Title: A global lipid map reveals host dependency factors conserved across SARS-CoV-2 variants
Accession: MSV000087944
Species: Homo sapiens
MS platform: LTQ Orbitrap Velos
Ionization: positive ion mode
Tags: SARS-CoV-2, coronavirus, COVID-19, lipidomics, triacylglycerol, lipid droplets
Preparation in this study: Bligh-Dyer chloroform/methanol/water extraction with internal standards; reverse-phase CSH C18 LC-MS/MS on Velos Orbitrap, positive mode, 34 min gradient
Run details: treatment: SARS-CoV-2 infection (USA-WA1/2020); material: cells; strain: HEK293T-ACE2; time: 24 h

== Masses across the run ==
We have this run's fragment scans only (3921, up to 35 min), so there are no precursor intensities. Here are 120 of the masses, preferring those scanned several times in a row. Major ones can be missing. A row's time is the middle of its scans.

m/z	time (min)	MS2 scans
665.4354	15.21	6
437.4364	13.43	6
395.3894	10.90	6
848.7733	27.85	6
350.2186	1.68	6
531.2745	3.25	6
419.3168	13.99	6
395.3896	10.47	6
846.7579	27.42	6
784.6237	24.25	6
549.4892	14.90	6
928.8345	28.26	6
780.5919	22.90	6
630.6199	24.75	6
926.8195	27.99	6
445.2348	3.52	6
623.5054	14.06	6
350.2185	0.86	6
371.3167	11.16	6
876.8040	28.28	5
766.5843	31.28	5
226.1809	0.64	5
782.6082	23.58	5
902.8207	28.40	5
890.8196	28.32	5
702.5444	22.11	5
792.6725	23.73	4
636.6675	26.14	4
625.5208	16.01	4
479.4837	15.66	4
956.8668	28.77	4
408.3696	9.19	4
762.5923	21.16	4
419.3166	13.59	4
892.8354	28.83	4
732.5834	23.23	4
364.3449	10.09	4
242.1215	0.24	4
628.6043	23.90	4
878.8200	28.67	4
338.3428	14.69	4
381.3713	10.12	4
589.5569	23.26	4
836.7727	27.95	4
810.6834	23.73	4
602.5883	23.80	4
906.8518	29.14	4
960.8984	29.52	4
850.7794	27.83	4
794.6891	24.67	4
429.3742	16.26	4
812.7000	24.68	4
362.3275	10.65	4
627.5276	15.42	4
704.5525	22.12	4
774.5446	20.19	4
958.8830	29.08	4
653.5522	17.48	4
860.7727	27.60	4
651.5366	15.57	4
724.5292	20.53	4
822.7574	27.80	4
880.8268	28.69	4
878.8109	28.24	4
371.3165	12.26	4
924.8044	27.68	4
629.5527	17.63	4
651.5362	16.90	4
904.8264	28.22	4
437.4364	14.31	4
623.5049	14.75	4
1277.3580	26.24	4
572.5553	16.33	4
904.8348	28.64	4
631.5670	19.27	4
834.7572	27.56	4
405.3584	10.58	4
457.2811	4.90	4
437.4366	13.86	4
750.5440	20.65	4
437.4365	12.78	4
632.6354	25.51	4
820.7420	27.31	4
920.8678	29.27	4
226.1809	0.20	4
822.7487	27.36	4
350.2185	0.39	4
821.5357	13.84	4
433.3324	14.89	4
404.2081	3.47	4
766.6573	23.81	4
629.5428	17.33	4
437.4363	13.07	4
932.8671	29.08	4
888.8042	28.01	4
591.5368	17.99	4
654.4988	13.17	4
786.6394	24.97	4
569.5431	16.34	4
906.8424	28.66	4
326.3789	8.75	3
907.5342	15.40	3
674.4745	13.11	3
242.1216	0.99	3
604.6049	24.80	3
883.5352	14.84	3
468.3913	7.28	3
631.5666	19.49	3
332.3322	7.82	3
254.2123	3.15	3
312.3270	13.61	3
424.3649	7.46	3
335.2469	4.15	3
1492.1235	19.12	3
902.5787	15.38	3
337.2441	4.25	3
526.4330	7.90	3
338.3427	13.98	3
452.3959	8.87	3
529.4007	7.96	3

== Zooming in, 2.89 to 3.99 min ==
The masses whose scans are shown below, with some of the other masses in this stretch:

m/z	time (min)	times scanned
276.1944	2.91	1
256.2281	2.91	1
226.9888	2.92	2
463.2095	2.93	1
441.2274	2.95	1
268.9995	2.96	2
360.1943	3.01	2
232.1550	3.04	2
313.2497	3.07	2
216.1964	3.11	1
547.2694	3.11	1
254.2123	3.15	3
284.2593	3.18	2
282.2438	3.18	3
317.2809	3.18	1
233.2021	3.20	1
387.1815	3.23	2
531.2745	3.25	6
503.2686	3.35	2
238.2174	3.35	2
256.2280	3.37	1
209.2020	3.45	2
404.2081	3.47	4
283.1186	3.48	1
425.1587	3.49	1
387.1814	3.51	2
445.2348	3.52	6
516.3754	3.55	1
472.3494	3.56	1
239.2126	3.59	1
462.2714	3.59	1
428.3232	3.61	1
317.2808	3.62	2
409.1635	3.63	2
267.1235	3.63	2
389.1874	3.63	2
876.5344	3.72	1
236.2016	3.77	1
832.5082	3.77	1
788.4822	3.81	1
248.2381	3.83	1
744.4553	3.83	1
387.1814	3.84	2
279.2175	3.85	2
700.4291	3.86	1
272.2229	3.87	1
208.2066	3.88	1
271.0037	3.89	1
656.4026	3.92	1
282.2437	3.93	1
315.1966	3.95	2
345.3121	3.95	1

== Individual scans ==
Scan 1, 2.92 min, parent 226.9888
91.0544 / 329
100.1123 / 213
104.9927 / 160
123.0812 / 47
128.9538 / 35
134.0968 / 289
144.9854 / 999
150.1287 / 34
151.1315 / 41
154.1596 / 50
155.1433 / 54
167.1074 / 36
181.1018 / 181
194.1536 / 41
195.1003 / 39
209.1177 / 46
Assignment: Reads as salt cluster ion (C4H7O5Na4+). (p = 0.95)

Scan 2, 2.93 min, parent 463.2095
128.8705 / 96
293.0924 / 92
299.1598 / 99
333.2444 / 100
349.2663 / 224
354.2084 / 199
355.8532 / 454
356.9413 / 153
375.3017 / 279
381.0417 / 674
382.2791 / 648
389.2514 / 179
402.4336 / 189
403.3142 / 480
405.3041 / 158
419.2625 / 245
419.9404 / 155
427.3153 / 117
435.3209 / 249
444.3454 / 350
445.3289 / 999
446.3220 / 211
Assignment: Best ion formula, uncertain: C23H24N10Na+. Another ion of the same compound would help confirm this. Some main peaks are unassigned, so the spectrum may be mixed.

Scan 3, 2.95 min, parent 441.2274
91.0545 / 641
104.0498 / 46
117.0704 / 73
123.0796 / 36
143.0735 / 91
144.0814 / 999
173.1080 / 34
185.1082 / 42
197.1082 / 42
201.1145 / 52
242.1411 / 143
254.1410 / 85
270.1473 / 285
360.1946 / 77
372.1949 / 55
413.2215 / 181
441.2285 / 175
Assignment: [M+H]+ of C23H24N10, probably c1ccc(Cn2cc(CN(Cc3cn(Cc4ccccc4)nn3)Cc3cn[nH]n3)nn2)cc1. (p = 0.71).
Structure candidates for C23H24N10 [M+H]+, most likely first: c1ccc(Cn2cc(CN(Cc3cn(Cc4ccccc4)nn3)Cc3cn[nH]n3)nn2)cc1: 71%; something else: 29%
Peak formulas, by exact mass: 91.0545 C7H7+ benzyl/tropylium; 104.0498 C7H6N+; 117.0704 C9H9+; 144.0814 C10H10N+; 185.1082 C12H13N2+; 197.1082 C13H13N2+; 201.1145 C11H13N4+; 242.1411 C13H16N5+; 254.1410 C14H16N5+; 270.1473 C13H16N7+ (*N(Cc1cn(Cc2ccccc2)nn1)Cc1cn[nH]n1); 360.1946 C20H22N7+ (*N(Cc1cn(Cc2ccccc2)nn1)Cc1cn(Cc2ccccc2)nn1); 372.1949 C21H22N7+ (*CN(Cc1cn(Cc2ccccc2)nn1)Cc1cn(Cc2ccccc2)nn1); 441.2285 precursor

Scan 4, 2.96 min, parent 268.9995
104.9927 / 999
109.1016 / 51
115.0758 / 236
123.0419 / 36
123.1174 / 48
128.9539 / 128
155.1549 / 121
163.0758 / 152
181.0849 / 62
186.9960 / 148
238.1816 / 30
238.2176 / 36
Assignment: Reads as salt cluster ion (C6H9O6Na4+). This scan alone may not settle the call. (p = 0.95)

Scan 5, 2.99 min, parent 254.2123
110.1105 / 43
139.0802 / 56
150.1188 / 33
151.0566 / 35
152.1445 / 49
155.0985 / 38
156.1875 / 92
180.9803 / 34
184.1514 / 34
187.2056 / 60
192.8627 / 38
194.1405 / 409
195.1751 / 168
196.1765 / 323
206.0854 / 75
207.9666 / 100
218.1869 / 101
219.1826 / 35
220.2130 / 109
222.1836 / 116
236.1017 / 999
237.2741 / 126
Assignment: Best ion formula, uncertain: C15H28NO2+. Some main peaks are unassigned, so the spectrum may be mixed.

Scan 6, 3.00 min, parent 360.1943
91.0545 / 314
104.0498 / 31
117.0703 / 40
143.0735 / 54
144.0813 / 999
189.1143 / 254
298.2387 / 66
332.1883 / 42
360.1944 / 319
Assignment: Tentatively c1ccc(Cn2cc(CNCc3cn(Cc4ccccc4)nn3)nn2)cc1 (C20H21N7, [M+H]+). (p = 0.57).
Structure candidates for C20H21N7 [M+H]+, most likely first: c1ccc(Cn2cc(CNCc3cn(Cc4ccccc4)nn3)nn2)cc1: 57%; something else: 43%
Peak formulas, by exact mass: 91.0545 C7H7+; 144.0813 C10H10N+; 189.1143 C10H13N4+; 360.1944 precursor

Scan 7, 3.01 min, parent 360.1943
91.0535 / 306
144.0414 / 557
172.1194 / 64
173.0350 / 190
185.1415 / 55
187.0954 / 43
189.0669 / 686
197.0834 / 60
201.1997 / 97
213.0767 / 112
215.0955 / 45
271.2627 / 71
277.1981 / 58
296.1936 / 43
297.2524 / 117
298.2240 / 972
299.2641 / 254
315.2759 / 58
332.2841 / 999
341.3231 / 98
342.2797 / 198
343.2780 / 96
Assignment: The ion is C20H22N7+. This scan alone may not settle the call. Some main peaks are unassigned, so the spectrum may be mixed.

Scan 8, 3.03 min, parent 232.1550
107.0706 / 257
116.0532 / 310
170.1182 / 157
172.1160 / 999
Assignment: The ion is C11H22NO4+. This scan alone may not settle the call. Some main peaks are unassigned, so the spectrum may be mixed.

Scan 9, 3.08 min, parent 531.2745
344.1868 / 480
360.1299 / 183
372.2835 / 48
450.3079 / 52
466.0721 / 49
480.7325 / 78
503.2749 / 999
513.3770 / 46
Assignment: Best ion formula, uncertain: C30H31N10+.

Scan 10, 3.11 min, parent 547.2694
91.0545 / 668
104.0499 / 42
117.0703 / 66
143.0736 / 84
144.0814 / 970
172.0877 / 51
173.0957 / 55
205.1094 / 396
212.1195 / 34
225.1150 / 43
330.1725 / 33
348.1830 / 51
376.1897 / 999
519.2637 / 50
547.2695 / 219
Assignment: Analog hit: a known compound | c1ccc(Cn2cc(CN(Cc3cn(Cc4ccccc4)nn3)Cc3cn(Cc4ccccc4)nn3)nn2)cc1 | [M+H]+ | delta +15.9949 | +O. So [M+H]+ of C30H30N10O. Likely change: an extra oxygen (hydroxylated or oxidized form). The scaffold is a hypothesis.
Peak formulas, by exact mass: 91.0545 C7H7+; 104.0499 C7H6N+; 117.0703 C9H9+; 144.0814 C10H10N+; 172.0877 C10H10N3+; 205.1094 C10H13N4O+; 212.1195 C13H14N3+; 225.1150 C13H13N4+; 348.1830 C20H22N5O+; 376.1897 C20H22N7O+; 547.2695 precursor

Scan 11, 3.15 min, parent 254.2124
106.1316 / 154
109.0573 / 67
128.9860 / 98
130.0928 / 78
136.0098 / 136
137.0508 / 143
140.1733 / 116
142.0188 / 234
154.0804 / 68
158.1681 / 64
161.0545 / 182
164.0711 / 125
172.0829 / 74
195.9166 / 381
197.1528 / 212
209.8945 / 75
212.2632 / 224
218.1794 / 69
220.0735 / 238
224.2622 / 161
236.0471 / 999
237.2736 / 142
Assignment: Best ion formula, uncertain: C15H28NO2+. This scan alone may not settle the call. Some main peaks are unassigned, so the spectrum may be mixed.

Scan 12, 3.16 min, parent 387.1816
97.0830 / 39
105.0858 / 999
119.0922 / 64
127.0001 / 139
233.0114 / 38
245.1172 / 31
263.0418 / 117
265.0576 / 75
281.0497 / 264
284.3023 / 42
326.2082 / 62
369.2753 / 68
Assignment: Best ion formula, uncertain: C22H27O6+. This scan alone may not settle the call. Some main peaks are unassigned, so the spectrum may be mixed.

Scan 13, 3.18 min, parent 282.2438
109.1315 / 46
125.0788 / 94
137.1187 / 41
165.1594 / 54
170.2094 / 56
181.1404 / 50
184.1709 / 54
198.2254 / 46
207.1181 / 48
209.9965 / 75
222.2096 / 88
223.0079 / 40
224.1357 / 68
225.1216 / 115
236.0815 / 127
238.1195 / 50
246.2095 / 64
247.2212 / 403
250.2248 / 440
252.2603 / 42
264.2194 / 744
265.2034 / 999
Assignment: Best ion formula, uncertain: C17H32NO2+. Some main peaks are unassigned, so the spectrum may be mixed.

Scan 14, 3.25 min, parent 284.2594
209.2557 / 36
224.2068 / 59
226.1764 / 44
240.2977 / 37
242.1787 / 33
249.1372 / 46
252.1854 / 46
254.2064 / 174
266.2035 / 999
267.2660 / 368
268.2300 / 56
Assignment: Best ion formula, uncertain: C17H34NO2+. Some main peaks are unassigned, so the spectrum may be mixed.

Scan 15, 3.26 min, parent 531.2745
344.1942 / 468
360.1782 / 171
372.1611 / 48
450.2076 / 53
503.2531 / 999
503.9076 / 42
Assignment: The ion is C30H31N10+. This scan alone may not settle the call.

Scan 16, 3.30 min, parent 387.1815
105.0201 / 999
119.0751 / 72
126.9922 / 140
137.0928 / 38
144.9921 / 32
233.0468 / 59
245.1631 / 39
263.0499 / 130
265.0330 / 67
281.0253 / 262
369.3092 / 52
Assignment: Best ion formula, uncertain: C22H27O6+. This scan alone may not settle the call. Some main peaks are unassigned, so the spectrum may be mixed.

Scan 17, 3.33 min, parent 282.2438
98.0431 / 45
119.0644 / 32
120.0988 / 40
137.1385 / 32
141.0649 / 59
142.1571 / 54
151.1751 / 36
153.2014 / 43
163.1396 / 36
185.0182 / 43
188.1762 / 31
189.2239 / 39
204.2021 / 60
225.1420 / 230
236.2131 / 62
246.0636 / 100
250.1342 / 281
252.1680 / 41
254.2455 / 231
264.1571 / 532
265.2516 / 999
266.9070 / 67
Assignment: Best ion formula, uncertain: C17H32NO2+. This scan alone may not settle the call. Some main peaks are unassigned, so the spectrum may be mixed.

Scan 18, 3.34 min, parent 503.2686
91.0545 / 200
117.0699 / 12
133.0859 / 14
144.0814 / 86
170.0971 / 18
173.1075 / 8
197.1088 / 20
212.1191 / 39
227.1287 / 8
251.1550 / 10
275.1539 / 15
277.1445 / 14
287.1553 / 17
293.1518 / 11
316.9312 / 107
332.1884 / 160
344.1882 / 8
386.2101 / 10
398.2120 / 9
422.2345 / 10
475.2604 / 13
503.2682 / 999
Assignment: Fragments with one fitting formula: 170.0971 C12H12N+, 144.0814 C10H10N+, 117.0699 C9H9+, 91.0545 C7H7+. Possible markers: 91.0545 (benzyl or tropylium).

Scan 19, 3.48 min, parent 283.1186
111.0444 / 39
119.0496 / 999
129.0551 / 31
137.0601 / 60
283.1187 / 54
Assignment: Ion C14H19O6+, likely [M+H]+ of C14H18O6; structure open. (p = 0.98). Class: Benzene and substituted derivatives.
Peak formulas, by exact mass: 119.0496 C8H7O+; 137.0601 C8H9O2+; 283.1187 precursor

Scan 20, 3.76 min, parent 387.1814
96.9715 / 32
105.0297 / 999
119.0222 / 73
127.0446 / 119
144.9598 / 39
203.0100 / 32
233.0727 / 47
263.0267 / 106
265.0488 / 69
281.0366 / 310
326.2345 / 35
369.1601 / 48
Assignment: Best ion formula, uncertain: C22H27O6+. Another ion of the same compound would help confirm this. Some main peaks are unassigned, so the spectrum may be mixed.

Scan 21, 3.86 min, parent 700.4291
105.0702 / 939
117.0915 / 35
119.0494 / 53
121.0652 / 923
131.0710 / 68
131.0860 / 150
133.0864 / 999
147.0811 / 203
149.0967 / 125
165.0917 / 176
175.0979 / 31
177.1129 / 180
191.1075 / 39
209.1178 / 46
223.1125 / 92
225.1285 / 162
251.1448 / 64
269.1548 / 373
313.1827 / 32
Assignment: Ion C36H62NO12+, likely [M+NH4]+ of C36H58O12; structure open. (p = 0.93).
Peak formulas, by exact mass: 105.0702 C8H9+; 119.0494 C8H7O+; 121.0652 C8H9O+; 131.0710 C6H11O3+; 131.0860 C10H11+; 133.0864 C6H13O3+; 147.0811 C10H11O+; 149.0967 C10H13O+; 165.0917 C10H13O2+; 177.1129 C8H17O4+; 209.1178 C12H17O3+; 223.1125 C16H15O+; 225.1285 C16H17O+; 251.1448 C18H19O+; 269.1548 C18H21O2+

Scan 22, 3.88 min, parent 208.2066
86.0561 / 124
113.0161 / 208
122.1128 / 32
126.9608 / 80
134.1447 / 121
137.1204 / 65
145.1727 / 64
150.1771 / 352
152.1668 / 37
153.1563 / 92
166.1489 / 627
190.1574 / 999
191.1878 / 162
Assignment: Best ion formula, uncertain: C14H26N+. This scan alone may not settle the call. Some main peaks are unassigned, so the spectrum may be mixed.

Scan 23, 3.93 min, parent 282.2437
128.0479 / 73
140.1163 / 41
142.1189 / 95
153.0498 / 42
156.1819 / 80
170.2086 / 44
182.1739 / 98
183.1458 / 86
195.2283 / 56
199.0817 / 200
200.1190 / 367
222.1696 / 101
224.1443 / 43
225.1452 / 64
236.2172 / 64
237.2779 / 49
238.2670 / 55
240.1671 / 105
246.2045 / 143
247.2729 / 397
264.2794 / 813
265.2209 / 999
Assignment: Best ion formula, uncertain: C17H32NO2+. Some main peaks are unassigned, so the spectrum may be mixed.

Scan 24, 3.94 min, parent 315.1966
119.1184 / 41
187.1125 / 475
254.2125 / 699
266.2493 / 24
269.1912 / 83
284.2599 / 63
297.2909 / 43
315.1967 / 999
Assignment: The ion is C20H27O3+. This scan alone may not settle the call.

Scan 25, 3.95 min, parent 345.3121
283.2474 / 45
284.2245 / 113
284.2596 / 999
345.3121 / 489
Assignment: Best ion formula, uncertain: C19H41N2O3+. This scan alone may not settle the call. (p = 0.79).
Peak formulas, by exact mass: 284.2596 C17H34NO2+; 345.3121 precursor

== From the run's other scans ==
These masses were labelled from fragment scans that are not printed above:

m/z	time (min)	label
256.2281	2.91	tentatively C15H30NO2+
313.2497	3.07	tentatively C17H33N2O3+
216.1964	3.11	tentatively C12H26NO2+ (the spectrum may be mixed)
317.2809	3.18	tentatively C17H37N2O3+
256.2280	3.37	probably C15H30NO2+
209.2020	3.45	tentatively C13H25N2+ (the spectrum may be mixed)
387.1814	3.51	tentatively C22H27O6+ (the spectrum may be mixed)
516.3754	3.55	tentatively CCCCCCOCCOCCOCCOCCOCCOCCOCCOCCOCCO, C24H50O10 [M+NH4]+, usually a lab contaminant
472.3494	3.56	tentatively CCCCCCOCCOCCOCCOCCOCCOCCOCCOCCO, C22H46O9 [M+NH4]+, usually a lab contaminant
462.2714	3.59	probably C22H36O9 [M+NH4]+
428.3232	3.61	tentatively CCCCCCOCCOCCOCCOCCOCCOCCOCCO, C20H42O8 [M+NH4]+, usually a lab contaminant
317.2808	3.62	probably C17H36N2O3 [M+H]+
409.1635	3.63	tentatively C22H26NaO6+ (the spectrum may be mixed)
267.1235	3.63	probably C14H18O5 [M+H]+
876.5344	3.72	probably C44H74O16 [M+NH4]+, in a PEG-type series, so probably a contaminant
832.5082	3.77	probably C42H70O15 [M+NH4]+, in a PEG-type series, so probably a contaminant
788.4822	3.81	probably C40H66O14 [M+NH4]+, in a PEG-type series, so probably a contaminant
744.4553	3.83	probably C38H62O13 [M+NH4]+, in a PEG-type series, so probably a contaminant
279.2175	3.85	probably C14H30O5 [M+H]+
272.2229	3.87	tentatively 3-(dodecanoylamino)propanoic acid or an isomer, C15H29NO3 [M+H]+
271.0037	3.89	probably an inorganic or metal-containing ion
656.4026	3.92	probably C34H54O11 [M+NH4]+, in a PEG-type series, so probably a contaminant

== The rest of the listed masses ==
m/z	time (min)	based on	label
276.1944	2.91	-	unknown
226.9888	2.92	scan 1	probably a salt cluster ion
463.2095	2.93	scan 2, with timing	probably [M+Na]+ of the molecule that gives 441.2274 (C23H24N10)
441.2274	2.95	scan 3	likely c1ccc(Cn2cc(CN(Cc3cn(Cc4ccccc4)nn3)Cc3cn[nH]n3)nn2)cc1, C23H24N10 [M+H]+
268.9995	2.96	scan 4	probably a salt cluster ion
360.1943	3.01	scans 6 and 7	tentatively c1ccc(Cn2cc(CNCc3cn(Cc4ccccc4)nn3)nn2)cc1, C20H21N7 [M+H]+
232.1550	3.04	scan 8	probably C11H22NO4+ (the spectrum may be mixed)
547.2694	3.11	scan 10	probably C30H30N10O [M+H]+
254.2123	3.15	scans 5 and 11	tentatively C15H28NO2+ (the spectrum may be mixed)
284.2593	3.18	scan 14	tentatively C17H34NO2+ (the spectrum may be mixed)
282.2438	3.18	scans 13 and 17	tentatively C17H32NO2+ (the spectrum may be mixed)
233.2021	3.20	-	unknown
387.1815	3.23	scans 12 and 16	tentatively C22H27O6+ (the spectrum may be mixed)
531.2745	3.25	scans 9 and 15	tentatively C30H31N10+
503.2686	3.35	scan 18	unknown
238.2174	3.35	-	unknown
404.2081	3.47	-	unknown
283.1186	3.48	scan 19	probably C14H18O6 [M+H]+
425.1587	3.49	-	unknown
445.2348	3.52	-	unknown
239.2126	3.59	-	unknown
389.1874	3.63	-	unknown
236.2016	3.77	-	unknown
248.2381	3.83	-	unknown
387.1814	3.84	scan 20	tentatively C22H27O6+ (the spectrum may be mixed)
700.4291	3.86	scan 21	probably C36H58O12 [M+NH4]+, in a PEG-type series, so probably a contaminant
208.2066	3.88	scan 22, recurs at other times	tentatively C14H26N+ (the spectrum may be mixed) (perhaps background, or a peak's tail)
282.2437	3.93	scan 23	tentatively C17H32NO2+ (the spectrum may be mixed)
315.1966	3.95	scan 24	probably C20H27O3+
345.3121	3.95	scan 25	tentatively C19H41N2O3+

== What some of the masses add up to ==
- At 2.95 min, 2 masses probably come from one molecule, likely c1ccc(Cn2cc(CN(Cc3cn(Cc4ccccc4)nn3)Cc3cn[nH]n3)nn2)cc1 (C23H24N10): 441.2274 [M+H]+ and 463.2095 [M+Na]+.